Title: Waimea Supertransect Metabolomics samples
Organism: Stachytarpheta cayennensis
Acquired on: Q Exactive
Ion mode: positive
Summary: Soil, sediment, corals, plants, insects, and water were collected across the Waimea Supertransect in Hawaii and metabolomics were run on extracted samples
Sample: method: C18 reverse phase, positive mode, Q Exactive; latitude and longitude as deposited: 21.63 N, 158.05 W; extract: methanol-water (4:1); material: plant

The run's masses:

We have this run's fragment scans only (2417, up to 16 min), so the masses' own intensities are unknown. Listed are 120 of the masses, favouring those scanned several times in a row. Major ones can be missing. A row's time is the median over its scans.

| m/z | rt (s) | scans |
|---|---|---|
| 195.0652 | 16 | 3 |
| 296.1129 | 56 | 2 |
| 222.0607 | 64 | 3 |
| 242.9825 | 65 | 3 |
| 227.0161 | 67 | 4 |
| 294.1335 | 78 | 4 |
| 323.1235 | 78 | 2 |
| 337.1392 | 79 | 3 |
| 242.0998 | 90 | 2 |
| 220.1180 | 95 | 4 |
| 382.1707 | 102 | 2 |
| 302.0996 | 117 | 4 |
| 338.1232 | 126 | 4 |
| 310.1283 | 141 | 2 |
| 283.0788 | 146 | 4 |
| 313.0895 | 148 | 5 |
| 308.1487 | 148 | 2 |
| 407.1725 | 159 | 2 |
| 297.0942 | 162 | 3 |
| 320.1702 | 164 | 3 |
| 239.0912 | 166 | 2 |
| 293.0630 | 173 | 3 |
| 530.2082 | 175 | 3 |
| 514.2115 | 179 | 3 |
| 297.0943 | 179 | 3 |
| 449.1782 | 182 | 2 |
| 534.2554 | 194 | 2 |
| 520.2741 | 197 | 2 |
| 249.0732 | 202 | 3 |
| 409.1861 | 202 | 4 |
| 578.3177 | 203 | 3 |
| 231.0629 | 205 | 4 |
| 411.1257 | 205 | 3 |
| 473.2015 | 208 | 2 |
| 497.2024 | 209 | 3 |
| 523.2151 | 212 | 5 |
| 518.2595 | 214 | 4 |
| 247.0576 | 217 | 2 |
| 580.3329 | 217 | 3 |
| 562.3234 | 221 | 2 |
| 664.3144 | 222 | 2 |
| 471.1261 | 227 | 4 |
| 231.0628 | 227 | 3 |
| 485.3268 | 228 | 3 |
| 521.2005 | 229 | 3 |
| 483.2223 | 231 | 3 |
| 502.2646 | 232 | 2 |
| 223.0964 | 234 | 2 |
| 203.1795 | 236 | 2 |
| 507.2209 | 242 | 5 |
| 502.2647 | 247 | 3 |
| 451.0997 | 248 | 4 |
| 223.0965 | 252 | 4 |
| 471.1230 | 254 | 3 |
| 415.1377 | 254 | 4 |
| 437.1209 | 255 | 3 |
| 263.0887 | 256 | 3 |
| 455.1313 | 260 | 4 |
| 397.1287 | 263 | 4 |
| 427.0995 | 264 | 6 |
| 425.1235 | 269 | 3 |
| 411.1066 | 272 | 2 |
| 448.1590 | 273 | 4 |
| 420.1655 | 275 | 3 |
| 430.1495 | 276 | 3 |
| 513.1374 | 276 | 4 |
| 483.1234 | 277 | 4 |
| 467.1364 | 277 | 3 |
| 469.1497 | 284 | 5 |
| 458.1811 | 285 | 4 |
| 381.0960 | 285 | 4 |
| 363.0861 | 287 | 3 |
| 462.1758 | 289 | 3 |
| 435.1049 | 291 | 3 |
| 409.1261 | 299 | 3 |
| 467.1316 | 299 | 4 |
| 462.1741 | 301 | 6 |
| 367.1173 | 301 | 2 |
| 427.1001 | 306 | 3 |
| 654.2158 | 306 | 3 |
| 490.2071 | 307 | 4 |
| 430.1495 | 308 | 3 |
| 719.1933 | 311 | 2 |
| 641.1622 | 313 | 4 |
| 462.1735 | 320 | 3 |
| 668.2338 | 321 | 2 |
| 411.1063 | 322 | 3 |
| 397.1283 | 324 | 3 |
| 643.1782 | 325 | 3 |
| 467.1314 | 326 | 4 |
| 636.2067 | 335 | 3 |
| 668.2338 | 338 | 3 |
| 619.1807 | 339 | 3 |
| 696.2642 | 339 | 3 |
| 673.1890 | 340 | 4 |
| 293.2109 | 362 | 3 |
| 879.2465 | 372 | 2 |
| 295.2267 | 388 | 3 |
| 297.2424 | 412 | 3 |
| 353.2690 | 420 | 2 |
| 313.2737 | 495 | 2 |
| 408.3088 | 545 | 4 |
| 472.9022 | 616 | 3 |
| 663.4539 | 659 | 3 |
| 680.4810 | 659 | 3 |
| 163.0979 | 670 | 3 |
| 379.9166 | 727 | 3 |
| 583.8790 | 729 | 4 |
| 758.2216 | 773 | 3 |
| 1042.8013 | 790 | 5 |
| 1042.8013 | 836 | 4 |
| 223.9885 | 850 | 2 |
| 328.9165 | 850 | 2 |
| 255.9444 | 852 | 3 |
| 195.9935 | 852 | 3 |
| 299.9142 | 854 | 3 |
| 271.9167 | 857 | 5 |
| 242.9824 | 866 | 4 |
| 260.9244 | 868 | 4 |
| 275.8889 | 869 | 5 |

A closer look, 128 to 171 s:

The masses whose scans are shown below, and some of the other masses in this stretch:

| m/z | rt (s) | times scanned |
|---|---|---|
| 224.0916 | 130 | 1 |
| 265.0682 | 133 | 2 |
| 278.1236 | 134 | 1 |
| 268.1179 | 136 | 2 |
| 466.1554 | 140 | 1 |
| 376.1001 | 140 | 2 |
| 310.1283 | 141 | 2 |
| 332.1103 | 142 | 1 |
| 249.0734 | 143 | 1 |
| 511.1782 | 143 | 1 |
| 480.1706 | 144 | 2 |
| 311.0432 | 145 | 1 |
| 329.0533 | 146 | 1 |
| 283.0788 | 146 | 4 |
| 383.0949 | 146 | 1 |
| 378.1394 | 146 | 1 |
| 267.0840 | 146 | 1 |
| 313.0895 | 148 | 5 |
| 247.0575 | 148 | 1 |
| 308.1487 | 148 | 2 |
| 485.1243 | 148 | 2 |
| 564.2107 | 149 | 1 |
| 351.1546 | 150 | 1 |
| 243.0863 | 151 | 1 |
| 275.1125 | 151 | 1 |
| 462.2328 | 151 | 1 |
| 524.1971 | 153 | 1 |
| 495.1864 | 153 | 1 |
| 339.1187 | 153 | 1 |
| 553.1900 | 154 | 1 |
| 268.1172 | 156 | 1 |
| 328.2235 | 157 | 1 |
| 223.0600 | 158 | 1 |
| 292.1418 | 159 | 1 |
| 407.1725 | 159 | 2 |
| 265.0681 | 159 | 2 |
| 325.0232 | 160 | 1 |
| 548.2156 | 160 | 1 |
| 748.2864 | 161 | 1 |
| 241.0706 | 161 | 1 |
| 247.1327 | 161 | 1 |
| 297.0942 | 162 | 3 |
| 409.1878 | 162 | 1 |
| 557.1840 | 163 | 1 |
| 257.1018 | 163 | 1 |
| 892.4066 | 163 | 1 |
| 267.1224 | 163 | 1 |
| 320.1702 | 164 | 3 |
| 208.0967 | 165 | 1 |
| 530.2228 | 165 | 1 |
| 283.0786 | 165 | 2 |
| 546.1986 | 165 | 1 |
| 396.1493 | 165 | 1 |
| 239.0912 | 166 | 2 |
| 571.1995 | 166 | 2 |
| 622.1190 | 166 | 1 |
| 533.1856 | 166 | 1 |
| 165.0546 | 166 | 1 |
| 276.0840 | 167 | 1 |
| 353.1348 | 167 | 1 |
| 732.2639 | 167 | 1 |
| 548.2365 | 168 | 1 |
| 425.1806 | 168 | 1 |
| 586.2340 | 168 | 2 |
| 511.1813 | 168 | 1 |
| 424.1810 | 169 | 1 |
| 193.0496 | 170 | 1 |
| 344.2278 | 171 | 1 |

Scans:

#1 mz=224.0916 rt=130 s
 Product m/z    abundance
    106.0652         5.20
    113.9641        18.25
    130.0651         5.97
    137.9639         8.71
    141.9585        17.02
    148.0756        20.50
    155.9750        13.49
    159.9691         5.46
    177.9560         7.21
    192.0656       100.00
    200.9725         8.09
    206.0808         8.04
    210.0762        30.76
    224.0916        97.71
Composition C11H14NO4+; not identified further.
Peak formulas, by exact mass:
  224.0916 precursor
  210.0762 C10H12NO4+ (CH2 lost)
  206.0808 C11H12NO3+ (H2O lost)
  192.0656 C10H10NO3+ (CH4O lost)
  148.0756 C9H10NO+ (C2H4O3 lost)
  130.0651 C9H8N+ (C2H6O4 lost)
  106.0652 C7H8N+

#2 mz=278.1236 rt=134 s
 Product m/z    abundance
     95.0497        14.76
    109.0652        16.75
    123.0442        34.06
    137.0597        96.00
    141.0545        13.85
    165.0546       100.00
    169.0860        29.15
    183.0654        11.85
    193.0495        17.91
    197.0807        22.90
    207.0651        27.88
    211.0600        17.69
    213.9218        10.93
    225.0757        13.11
C11H20NO7+; most likely C11H16O7 as [M+NH4]+. No structure assigned.
Peak formulas, by exact mass:
  225.0757 C11H13O5+ (2 H2O + NH3 lost)
  211.0600 C10H11O5+
  207.0651 C11H11O4+
  197.0807 C10H13O4+
  193.0495 C10H9O4+
  183.0654 C9H11O4+
  169.0860 C9H13O3+
  165.0546 C9H9O3+
  141.0545 C7H9O3+
  137.0597 C8H9O2+
  123.0442 C7H7O2+
  109.0652 C7H9O+
  95.0497 C6H7O+

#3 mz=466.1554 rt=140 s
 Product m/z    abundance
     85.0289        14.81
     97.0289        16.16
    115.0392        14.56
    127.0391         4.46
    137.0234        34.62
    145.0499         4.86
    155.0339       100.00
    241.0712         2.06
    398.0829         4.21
Composition C18H28NO13+; not identified further.
Peak formulas, by exact mass:
  155.0339 C7H7O4+
  145.0499 C6H9O4+
  137.0234 C7H5O3+
  127.0391 C6H7O3+
  115.0392 C5H7O3+
  97.0289 C5H5O2+
  85.0289 C4H5O2+

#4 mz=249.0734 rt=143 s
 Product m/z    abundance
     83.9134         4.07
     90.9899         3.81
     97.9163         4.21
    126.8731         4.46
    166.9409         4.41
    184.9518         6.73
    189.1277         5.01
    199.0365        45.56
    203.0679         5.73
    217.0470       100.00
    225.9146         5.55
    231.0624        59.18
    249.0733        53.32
C11H14NaO5+; most likely C11H14O5 as [M+Na]+. No structure assigned.
Chance of each structure for C11H14O5 [M+Na]+:
  0.36 Genipin, COC(=O)C1=COC(O)C2C(CO)=CCC12
  0.64 something else
Peak formulas, by exact mass:
  249.0733 precursor
  231.0624 C11H12NaO4+ (H2O lost)
  217.0470 C10H10NaO4+ (CH4O lost)
  203.0679 C10H12NaO3+ (CH2O2 lost)

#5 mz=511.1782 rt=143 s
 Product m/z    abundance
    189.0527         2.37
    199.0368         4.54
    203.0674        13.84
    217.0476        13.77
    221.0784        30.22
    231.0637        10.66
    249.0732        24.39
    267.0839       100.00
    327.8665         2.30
Composition C22H32NaO12+; not identified further.
Peak formulas, by exact mass:
  267.0839 C11H16NaO6+
  249.0732 C11H14NaO5+
  231.0637 C11H12NaO4+
  221.0784 C10H14NaO4+
  217.0476 C10H10NaO4+
  203.0674 C10H12NaO3+
  199.0368 C10H8NaO3+

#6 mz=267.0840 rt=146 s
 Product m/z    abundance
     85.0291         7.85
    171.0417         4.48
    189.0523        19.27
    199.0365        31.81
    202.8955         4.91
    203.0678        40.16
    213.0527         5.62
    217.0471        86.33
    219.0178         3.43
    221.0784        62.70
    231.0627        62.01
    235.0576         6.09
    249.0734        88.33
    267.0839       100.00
Composition C11H16NaO6+; not identified further. Another ion of the same compound would help confirm this.
Peak formulas, by exact mass:
  267.0839 precursor
  249.0734 C11H14NaO5+ (H2O lost)
  235.0576 C10H12NaO5+ (CH4O lost)
  221.0784 C10H14NaO4+ (CH2O2 lost)
  203.0678 C10H12NaO3+ (CH2O2 + H2O lost)
  189.0523 C9H10NaO3+ (C2H6O3 lost)
  85.0291 C4H5O2+

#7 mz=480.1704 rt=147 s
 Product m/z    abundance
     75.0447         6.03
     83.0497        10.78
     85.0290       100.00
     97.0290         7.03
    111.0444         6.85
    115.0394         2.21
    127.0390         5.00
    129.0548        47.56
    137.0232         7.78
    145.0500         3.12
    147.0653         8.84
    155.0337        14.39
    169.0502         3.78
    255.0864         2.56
C19H30NO13+; most likely C19H26O13 as [M+NH4]+. No structure assigned.
Peak formulas, by exact mass:
  155.0337 C7H7O4+
  147.0653 C6H11O4+
  137.0232 C7H5O3+
  129.0548 C6H9O3+
  127.0390 C6H7O3+
  111.0444 C6H7O2+
  97.0290 C5H5O2+
  85.0290 C4H5O2+
  83.0497 C5H7O+
  75.0447 C3H7O2+

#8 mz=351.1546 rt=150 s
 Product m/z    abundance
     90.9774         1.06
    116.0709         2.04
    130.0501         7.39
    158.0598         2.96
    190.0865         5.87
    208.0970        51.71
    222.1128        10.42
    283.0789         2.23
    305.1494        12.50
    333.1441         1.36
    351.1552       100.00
Best ion formula, uncertain: C17H23N2O6+.
Peak formulas, by exact mass:
  351.1552 precursor
  305.1494 C16H21N2O4+ (CH2O2 lost)
  222.1128 C12H16NO3+
  208.0970 C11H14NO3+
  190.0865 C11H12NO2+
  158.0598 C10H8NO+
  130.0501 C5H8NO3+

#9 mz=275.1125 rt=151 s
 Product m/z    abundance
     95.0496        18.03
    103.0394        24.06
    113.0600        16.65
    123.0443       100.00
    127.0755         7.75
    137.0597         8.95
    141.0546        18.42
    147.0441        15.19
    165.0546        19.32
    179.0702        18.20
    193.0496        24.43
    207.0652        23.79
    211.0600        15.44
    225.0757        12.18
C12H19O7+; most likely C12H18O7 as [M+H]+. No structure assigned.
Peak formulas, by exact mass:
  225.0757 C11H13O5+
  211.0600 C10H11O5+
  207.0652 C11H11O4+
  193.0496 C10H9O4+
  179.0702 C10H11O3+
  165.0546 C9H9O3+
  147.0441 C9H7O2+
  141.0546 C7H9O3+
  137.0597 C8H9O2+
  127.0755 C7H11O2+
  123.0443 C7H7O2+
  113.0600 C6H9O2+
  103.0394 C4H7O3+
  95.0496 C6H7O+

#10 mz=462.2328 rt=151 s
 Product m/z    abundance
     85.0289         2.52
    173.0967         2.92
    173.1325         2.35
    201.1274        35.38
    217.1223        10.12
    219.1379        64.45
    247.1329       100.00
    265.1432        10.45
C21H36NO10+; most likely C21H32O10 as [M+NH4]+. No structure assigned.
Peak formulas, by exact mass:
  265.1432 C15H21O4+
  247.1329 C15H19O3+
  219.1379 C14H19O2+
  217.1223 C14H17O2+
  201.1274 C14H17O+

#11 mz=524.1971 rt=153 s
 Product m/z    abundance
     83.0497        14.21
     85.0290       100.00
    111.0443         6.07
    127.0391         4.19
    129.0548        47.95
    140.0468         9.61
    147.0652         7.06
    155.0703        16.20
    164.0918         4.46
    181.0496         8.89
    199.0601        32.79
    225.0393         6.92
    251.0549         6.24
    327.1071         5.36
C21H34NO14+; most likely C21H30O14 as [M+NH4]+. No structure assigned.
Peak formulas, by exact mass:
  251.0549 C12H11O6+
  225.0393 C10H9O6+
  199.0601 C9H11O5+
  181.0496 C9H9O4+
  164.0918 C6H14NO4+
  155.0703 C8H11O3+
  147.0652 C6H11O4+
  129.0548 C6H9O3+
  127.0391 C6H7O3+
  111.0443 C6H7O2+
  85.0290 C4H5O2+
  83.0497 C5H7O+

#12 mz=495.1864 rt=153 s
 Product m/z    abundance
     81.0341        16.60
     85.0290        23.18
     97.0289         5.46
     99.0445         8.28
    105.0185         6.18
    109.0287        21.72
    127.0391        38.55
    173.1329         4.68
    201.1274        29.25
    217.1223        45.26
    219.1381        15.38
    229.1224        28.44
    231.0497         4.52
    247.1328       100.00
C24H31O11+; most likely C24H30O11 as [M+H]+. No structure assigned.
Peak formulas, by exact mass:
  247.1328 C15H19O3+
  231.0497 C9H11O7+
  229.1224 C15H17O2+
  219.1381 C14H19O2+
  217.1223 C14H17O2+
  201.1274 C14H17O+
  173.1329 C13H17+
  127.0391 C6H7O3+
  109.0287 C6H5O2+
  105.0185 C3H5O4+
  99.0445 C5H7O2+
  97.0289 C5H5O2+
  85.0290 C4H5O2+
  81.0341 C5H5O+

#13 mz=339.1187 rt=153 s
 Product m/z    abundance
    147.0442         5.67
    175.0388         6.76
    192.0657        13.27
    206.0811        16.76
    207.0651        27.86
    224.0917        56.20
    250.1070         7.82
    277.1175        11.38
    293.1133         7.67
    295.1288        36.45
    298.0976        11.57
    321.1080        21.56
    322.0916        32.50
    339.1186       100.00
Composition C15H19N2O7+; not identified further. Likely class: Carboxylic acids and derivatives.
Peak formulas, by exact mass:
  339.1186 precursor
  321.1080 C15H17N2O6+ (H2O lost)
  295.1288 C14H19N2O5+ (CO2 lost)
  293.1133 C14H17N2O5+ (CH2O2 lost)
  250.1070 C13H16NO4+ (C2H3NO3 lost)
  224.0917 C11H14NO4+
  207.0651 C11H11O4+
  206.0811 C11H12NO3+
  192.0657 C10H10NO3+
  175.0388 C10H7O3+
  147.0442 C9H7O2+

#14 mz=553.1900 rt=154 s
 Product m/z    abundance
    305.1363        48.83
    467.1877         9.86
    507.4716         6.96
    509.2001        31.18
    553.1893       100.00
Composition C24H34NaO13+; not identified further.
Peak formulas, by exact mass:
  553.1893 precursor
  509.2001 C23H34NaO11+ (CO2 lost)
  305.1363 C15H22NaO5+

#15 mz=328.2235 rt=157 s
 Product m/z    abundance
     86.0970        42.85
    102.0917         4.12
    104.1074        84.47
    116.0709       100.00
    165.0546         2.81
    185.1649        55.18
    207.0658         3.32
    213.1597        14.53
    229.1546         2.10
C16H30N3O4+; most likely C16H29N3O4 as [M+H]+. No structure assigned. Likely class: Carboxylic acids and derivatives.
Chance of each structure for C16H29N3O4 [M+H]+:
  0.25 Val-Leu-Pro, CC(C)CC(NC(=O)C(N)C(C)C)C(=O)N1CCCC1C(=O)O
  0.10 Val-Ile-Pro, CCC(C)C(NC(=O)C(N)C(C)C)C(=O)N1CCCC1C(=O)O
  0.65 something else
Peak formulas, by exact mass:
  213.1597 C11H21N2O2+
  185.1649 C10H21N2O+
  116.0709 C5H10NO2+
  104.1074 C5H14NO+
  102.0917 C5H12NO+
  86.0970 C5H12N+

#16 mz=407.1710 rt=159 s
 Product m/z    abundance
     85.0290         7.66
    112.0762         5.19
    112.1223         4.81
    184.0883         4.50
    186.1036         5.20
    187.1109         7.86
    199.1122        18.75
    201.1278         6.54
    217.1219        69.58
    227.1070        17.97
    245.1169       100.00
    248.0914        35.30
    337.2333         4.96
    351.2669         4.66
Composition C21H27O8+; not identified further.
Peak formulas, by exact mass:
  245.1169 C15H17O3+
  227.1070 C15H15O2+
  217.1219 C14H17O2+
  201.1278 C14H17O+
  199.1122 C14H15O+
  85.0290 C4H5O2+

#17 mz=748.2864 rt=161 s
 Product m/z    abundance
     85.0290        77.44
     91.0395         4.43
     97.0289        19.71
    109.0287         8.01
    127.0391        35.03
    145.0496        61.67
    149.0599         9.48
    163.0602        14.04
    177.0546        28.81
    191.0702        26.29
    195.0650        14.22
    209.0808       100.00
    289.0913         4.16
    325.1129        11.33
C29H50NO21+; most likely C29H46O21 as [M+NH4]+. No structure assigned. Likely class: Prenol lipids.
Chance of each structure for C29H46O21 [M+NH4]+:
  0.06 COC(=O)C1=COC(OC2OC(COC3OC(CO)C(O)C(O)C3O)C(O)C(O)C2OC2OC(CO)C(O)C(O)C2O)C2C1C(O)CC2(C)O (in silico)
  0.04 COC(=O)C1=COC(OC2OC(COC3OC(COC4OC(CO)C(O)C(O)C4O)C(O)C(O)C3O)C(O)C(O)C2O)C2C1C(O)CC2(C)O (in silico)
  0.03 COC(=O)C1=COC(OC2OC(COC3OC(CO)C(O)C(O)C3OC3OC(CO)C(O)C(O)C3O)C(O)C(O)C2O)C2C1C(O)CC2(C)O (in silico)
  0.87 something else
Peak formulas, by exact mass:
  325.1129 C12H21O10+
  209.0808 C11H13O4+
  195.0650 C10H11O4+
  191.0702 C11H11O3+
  177.0546 C10H9O3+
  163.0602 C6H11O5+
  149.0599 C9H9O2+
  145.0496 C6H9O4+
  127.0391 C6H7O3+
  109.0287 C6H5O2+
  97.0289 C5H5O2+
  91.0395 C3H7O3+
  85.0290 C4H5O2+

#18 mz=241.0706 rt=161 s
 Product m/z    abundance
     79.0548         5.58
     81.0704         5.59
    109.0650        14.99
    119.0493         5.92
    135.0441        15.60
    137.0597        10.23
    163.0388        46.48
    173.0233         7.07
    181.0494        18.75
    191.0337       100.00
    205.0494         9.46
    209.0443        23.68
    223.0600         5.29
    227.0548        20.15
C11H13O6+; most likely C11H12O6 as [M+H]+. No structure assigned.
Peak formulas, by exact mass:
  227.0548 C10H11O6+ (CH2 lost)
  223.0600 C11H11O5+ (H2O lost)
  209.0443 C10H9O5+ (CH4O lost)
  205.0494 C11H9O4+ (2 H2O lost)
  191.0337 C10H7O4+
  181.0494 C9H9O4+ (C2H4O2 lost)
  163.0388 C9H7O3+ (C2H6O3 lost)
  137.0597 C8H9O2+
  135.0441 C8H7O2+
  119.0493 C8H7O+
  109.0650 C7H9O+
  81.0704 C6H9+
  79.0548 C6H7+

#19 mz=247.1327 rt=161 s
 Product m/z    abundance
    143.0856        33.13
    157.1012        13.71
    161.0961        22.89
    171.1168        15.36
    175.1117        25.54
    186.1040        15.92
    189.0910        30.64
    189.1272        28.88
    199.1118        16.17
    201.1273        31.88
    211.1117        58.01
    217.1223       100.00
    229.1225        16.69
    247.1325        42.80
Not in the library, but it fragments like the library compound (CC1C(=O)OC2C1CCC1(C)C(=O)C(=O)C(O)C(C)C21) offset by -34.0055 = -H2O2. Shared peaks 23, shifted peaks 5. That gives C15H18O3 ([M+H]+). The scaffold is a hypothesis.
Peak formulas, by exact mass:
  247.1325 precursor
  229.1225 C15H17O2+ (H2O lost)
  217.1223 C14H17O2+ (CH2O lost)
  211.1117 C15H15O+ (2 H2O lost)
  201.1273 C14H17O+ (CH2O2 lost)
  199.1118 C14H15O+ (CH4O2 lost)
  189.1272 C13H17O+ (C2H2O2 lost)
  189.0910 C12H13O2+ (C3H6O lost)
  175.1117 C12H15O+ (C3H4O2 lost)
  171.1168 C13H15+ (C2H4O3 lost)
  161.0961 C11H13O+ (C4H6O2 lost)
  157.1012 C12H13+ (C3H6O3 lost)
  143.0856 C11H11+

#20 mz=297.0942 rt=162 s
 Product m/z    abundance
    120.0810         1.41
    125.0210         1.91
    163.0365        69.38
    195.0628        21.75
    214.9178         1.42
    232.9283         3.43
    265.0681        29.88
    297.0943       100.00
C12H18NaO7+; most likely C12H18O7 as [M+Na]+. No structure assigned.
Peak formulas, by exact mass:
  297.0943 precursor
  265.0681 C11H14NaO6+ (CH4O lost)
  195.0628 C8H12NaO4+
  163.0365 C7H8NaO3+

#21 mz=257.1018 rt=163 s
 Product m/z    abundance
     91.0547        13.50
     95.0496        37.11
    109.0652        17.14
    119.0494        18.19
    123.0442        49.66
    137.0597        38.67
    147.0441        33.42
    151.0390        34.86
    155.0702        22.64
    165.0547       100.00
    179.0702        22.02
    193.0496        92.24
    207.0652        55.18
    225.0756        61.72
C12H17O6+; most likely C12H16O6 as [M+H]+. No structure assigned.
Peak formulas, by exact mass:
  225.0756 C11H13O5+ (CH4O lost)
  207.0652 C11H11O4+
  193.0496 C10H9O4+
  179.0702 C10H11O3+ (C2H6O3 lost)
  165.0547 C9H9O3+ (C3H8O3 lost)
  155.0702 C8H11O3+
  151.0390 C8H7O3+
  147.0441 C9H7O2+
  137.0597 C8H9O2+
  123.0442 C7H7O2+
  119.0494 C8H7O+
  109.0652 C7H9O+
  95.0496 C6H7O+
  91.0547 C7H7+

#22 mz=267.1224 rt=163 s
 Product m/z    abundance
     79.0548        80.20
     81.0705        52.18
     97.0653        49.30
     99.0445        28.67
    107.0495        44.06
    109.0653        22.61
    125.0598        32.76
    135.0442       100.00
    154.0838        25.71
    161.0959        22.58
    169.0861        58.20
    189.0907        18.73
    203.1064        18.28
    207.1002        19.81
The ion is best explained as C14H19O5+.
Peak formulas, by exact mass:
  203.1064 C13H15O2+ (CH2O2 + H2O lost)
  189.0907 C12H13O2+ (C2H6O3 lost)
  169.0861 C9H13O3+ (C5H6O2 lost)
  161.0959 C11H13O+
  135.0442 C8H7O2+
  125.0598 C7H9O2+
  109.0653 C7H9O+
  107.0495 C7H7O+
  99.0445 C5H7O2+
  97.0653 C6H9O+
  81.0705 C6H9+
  79.0548 C6H7+

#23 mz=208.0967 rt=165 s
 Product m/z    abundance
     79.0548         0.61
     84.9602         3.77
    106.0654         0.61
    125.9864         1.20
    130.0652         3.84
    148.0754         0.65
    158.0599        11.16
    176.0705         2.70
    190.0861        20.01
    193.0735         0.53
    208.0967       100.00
Composition C11H14NO3+; not identified further.
Peak formulas, by exact mass:
  208.0967 precursor
  190.0861 C11H12NO2+ (H2O lost)
  176.0705 C10H10NO2+ (CH4O lost)
  158.0599 C10H8NO+
  130.0652 C9H8N+ (C2H6O3 lost)

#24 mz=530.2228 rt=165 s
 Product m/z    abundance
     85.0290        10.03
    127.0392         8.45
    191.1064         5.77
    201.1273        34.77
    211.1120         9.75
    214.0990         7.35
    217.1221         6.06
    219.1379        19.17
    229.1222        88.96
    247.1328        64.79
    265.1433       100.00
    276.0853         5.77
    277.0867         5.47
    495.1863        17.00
C24H36NO12+; most likely C24H32O12 as [M+NH4]+. No structure assigned.
Peak formulas, by exact mass:
  495.1863 C24H31O11+ (H2O + NH3 lost)
  277.0867 C18H13O3+
  265.1433 C15H21O4+
  247.1328 C15H19O3+
  229.1222 C15H17O2+
  219.1379 C14H19O2+
  217.1221 C14H17O2+
  211.1120 C15H15O+
  201.1273 C14H17O+
  191.1064 C12H15O2+
  127.0392 C6H7O3+
  85.0290 C4H5O2+

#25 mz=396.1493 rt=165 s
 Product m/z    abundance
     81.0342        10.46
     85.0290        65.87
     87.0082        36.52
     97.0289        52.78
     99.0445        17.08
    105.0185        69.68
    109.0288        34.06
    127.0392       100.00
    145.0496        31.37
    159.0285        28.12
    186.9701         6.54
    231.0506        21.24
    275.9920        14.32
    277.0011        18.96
C15H26NO11+; most likely C15H22O11 as [M+NH4]+. No structure assigned.
Peak formulas, by exact mass:
  231.0506 C9H11O7+
  159.0285 C6H7O5+
  145.0496 C6H9O4+
  127.0392 C6H7O3+
  109.0288 C6H5O2+
  105.0185 C3H5O4+
  99.0445 C5H7O2+
  97.0289 C5H5O2+
  87.0082 C3H3O3+
  85.0290 C4H5O2+
  81.0342 C5H5O+

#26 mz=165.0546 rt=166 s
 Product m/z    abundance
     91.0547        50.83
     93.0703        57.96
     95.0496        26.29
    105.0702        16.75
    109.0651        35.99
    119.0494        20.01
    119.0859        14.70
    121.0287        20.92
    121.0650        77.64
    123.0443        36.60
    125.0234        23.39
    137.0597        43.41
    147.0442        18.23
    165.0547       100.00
Composition C9H9O3+; not identified further.
Peak formulas, by exact mass:
  165.0547 precursor
  147.0442 C9H7O2+ (H2O lost)
  137.0597 C8H9O2+ (CO lost)
  125.0234 C6H5O3+ (C3H4 lost)
  123.0443 C7H7O2+ (C2H2O lost)
  121.0650 C8H9O+ (CO2 lost)
  121.0287 C7H5O2+ (C2H4O lost)
  119.0494 C8H7O+ (CH2O2 lost)
  109.0651 C7H9O+ (C2O2 lost)
  95.0496 C6H7O+ (C3H2O2 lost)
  93.0703 C7H9+ (C2O3 lost)
  91.0547 C7H7+ (C2H2O3 lost)

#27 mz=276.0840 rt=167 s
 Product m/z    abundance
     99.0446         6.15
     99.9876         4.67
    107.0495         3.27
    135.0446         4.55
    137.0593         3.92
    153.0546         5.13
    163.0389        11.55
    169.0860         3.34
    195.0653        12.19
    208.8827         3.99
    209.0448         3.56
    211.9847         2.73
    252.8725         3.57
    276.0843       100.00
Composition C12H15NNaO5+; not identified further. Another ion of the same compound would help confirm this.
Peak formulas, by exact mass:
  276.0843 precursor
  209.0448 C10H9O5+ (C2H6NNa lost)
  195.0653 C10H11O4+ (C2H4NNaO lost)
  169.0860 C9H13O3+
  163.0389 C9H7O3+
  153.0546 C8H9O3+
  137.0593 C8H9O2+
  135.0446 C8H7O2+
  107.0495 C7H7O+
  99.0446 C5H7O2+

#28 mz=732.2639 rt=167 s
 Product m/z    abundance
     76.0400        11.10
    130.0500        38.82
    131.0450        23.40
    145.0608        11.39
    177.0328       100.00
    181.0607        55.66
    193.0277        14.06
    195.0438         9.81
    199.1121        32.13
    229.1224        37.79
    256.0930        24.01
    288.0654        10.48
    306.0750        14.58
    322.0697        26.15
By mass alone: 145.0608 C5H9N2O3+, 130.0500 C5H8NO3+, 76.0400 C2H6NO2+. Formula: undetermined. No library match.

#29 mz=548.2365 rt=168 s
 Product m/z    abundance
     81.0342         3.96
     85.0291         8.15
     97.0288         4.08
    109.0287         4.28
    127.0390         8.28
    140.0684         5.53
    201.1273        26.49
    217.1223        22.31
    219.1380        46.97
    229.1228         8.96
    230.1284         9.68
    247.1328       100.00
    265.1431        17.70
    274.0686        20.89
By mass alone: 127.0390 C6H7O3+, 85.0291 C4H5O2+. Formula: undetermined. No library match.

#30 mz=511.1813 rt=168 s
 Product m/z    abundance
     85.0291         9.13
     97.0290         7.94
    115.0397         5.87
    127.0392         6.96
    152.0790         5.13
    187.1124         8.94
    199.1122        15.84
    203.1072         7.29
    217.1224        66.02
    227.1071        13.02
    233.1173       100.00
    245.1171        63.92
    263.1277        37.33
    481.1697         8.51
C24H31O12+; most likely C24H30O12 as [M+H]+. No structure assigned.
Peak formulas, by exact mass:
  263.1277 C15H19O4+
  245.1171 C15H17O3+
  233.1173 C14H17O3+
  227.1071 C15H15O2+
  217.1224 C14H17O2+
  203.1072 C13H15O2+
  199.1122 C14H15O+
  187.1124 C13H15O+
  127.0392 C6H7O3+
  115.0397 C5H7O3+
  97.0290 C5H5O2+
  85.0291 C4H5O2+

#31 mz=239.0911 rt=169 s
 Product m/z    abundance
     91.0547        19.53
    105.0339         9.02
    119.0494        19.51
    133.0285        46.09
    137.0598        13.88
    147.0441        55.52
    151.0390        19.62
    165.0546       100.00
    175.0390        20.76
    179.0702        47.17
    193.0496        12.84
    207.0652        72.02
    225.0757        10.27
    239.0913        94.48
Elutes with scan 21, and the two masses fit one molecule, C12H16O6, as [M+H]+ there and [M+H-H2O]+ here. That would make the ion C12H15O5+.
Peak formulas, by exact mass:
  239.0913 precursor
  225.0757 C11H13O5+ (CH2 lost)
  207.0652 C11H11O4+ (CH4O lost)
  193.0496 C10H9O4+ (C2H6O lost)
  179.0702 C10H11O3+ (C2H4O2 lost)
  175.0390 C10H7O3+
  165.0546 C9H9O3+ (C3H6O2 lost)
  151.0390 C8H7O3+ (C4H8O2 lost)
  147.0441 C9H7O2+ (C3H8O3 lost)
  137.0598 C8H9O2+
  133.0285 C8H5O2+
  119.0494 C8H7O+
  105.0339 C7H5O+
  91.0547 C7H7+

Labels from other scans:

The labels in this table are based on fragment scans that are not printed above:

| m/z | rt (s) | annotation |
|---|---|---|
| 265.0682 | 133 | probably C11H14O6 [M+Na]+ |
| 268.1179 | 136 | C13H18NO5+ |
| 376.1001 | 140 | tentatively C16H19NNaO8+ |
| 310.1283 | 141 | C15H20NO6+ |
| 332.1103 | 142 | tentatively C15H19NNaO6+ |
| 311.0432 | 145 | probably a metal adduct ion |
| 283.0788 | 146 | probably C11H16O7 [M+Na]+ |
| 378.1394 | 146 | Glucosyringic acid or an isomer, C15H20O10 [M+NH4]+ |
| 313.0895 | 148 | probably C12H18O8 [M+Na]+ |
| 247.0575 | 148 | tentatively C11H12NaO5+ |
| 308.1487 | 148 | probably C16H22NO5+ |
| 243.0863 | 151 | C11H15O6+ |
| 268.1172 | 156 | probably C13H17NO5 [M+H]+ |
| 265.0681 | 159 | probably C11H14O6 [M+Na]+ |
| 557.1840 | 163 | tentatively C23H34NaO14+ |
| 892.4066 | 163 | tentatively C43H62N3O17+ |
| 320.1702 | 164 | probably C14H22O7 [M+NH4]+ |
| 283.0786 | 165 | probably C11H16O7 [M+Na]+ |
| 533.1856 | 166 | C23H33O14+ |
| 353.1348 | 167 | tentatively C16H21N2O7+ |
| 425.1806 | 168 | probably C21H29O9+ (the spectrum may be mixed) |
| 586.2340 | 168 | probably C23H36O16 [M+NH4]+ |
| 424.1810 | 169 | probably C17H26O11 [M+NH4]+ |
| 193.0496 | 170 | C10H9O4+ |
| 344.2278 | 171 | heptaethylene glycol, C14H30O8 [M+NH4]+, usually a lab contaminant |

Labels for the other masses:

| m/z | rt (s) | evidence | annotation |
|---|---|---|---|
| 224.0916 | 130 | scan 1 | C11H14NO4+ |
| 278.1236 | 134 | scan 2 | probably C11H16O7 [M+NH4]+ |
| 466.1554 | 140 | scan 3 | C18H28NO13+ |
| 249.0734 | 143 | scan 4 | probably C11H14O5 [M+Na]+ |
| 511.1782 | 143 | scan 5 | C22H32NaO12+ |
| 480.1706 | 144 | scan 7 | probably C19H26O13 [M+NH4]+ |
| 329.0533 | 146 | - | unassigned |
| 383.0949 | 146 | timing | probably [M+Na]+ of the molecule that gives 378.1394 (Glucosyringic acid or an isomer) |
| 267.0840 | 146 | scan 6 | probably C11H16NaO6+ |
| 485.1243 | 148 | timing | probably [M+Na]+ of the molecule that gives 480.1706 (C19H26O13) |
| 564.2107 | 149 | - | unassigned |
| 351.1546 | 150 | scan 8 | tentatively C17H23N2O6+ |
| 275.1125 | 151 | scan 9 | probably C12H18O7 [M+H]+ |
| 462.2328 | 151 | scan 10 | probably C21H32O10 [M+NH4]+ |
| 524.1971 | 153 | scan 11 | probably C21H30O14 [M+NH4]+ |
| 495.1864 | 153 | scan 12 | probably C24H30O11 [M+H]+ |
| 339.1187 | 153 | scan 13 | C15H19N2O7+ |
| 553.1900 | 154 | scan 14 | C24H34NaO13+ |
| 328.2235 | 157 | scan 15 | probably C16H29N3O4 [M+H]+ |
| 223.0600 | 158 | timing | probably [M+H-H2O]+ of the molecule that gives 241.0706 (C11H12O6) |
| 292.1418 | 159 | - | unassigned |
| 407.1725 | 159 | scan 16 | C21H27O8+ |
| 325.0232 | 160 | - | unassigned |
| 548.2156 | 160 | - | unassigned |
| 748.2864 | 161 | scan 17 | probably C29H46O21 [M+NH4]+ |
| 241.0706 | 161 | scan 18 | probably C11H12O6 [M+H]+ |
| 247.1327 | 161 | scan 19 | probably C15H18O3 [M+H]+ |
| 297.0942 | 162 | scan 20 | probably C12H18O7 [M+Na]+ |
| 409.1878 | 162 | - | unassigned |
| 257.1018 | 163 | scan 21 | probably C12H16O6 [M+H]+ |
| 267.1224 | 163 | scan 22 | C14H19O5+ |
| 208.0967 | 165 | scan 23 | C11H14NO3+ |
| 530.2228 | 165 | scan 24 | probably C24H32O12 [M+NH4]+ |
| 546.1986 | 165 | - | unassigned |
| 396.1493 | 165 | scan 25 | probably C15H22O11 [M+NH4]+ |
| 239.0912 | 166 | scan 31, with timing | probably [M+H-H2O]+ of the molecule that gives 257.1018 (C12H16O6) |
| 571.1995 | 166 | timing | probably [2M+Na]+ of the molecule that gives 297.0942 (C12H18O7) |
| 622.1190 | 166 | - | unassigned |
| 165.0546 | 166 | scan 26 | C9H9O3+ |
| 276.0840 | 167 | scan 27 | probably C12H15NNaO5+ |
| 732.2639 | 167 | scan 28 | unassigned |
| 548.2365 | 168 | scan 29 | unassigned |
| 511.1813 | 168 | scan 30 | probably C24H30O12 [M+H]+ |

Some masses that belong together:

- At 144 s, 2 masses probably come from one molecule, C19H26O13: 480.1706 [M+NH4]+ and 485.1243 [M+Na]+.
- At 146 s, 2 masses probably come from one molecule, Glucosyringic acid or an isomer (C15H20O10): 378.1394 [M+NH4]+ and 383.0949 [M+Na]+.
- At 161 s, 2 masses probably come from one molecule, C11H12O6: 241.0706 [M+H]+ and 223.0600 [M+H-H2O]+.
- At 162 s, 2 masses probably come from one molecule, C12H18O7: 297.0942 [M+Na]+ and 571.1995 [2M+Na]+.
- At 163 s, 2 masses probably come from one molecule, C12H16O6: 257.1018 [M+H]+ and 239.0912 [M+H-H2O]+.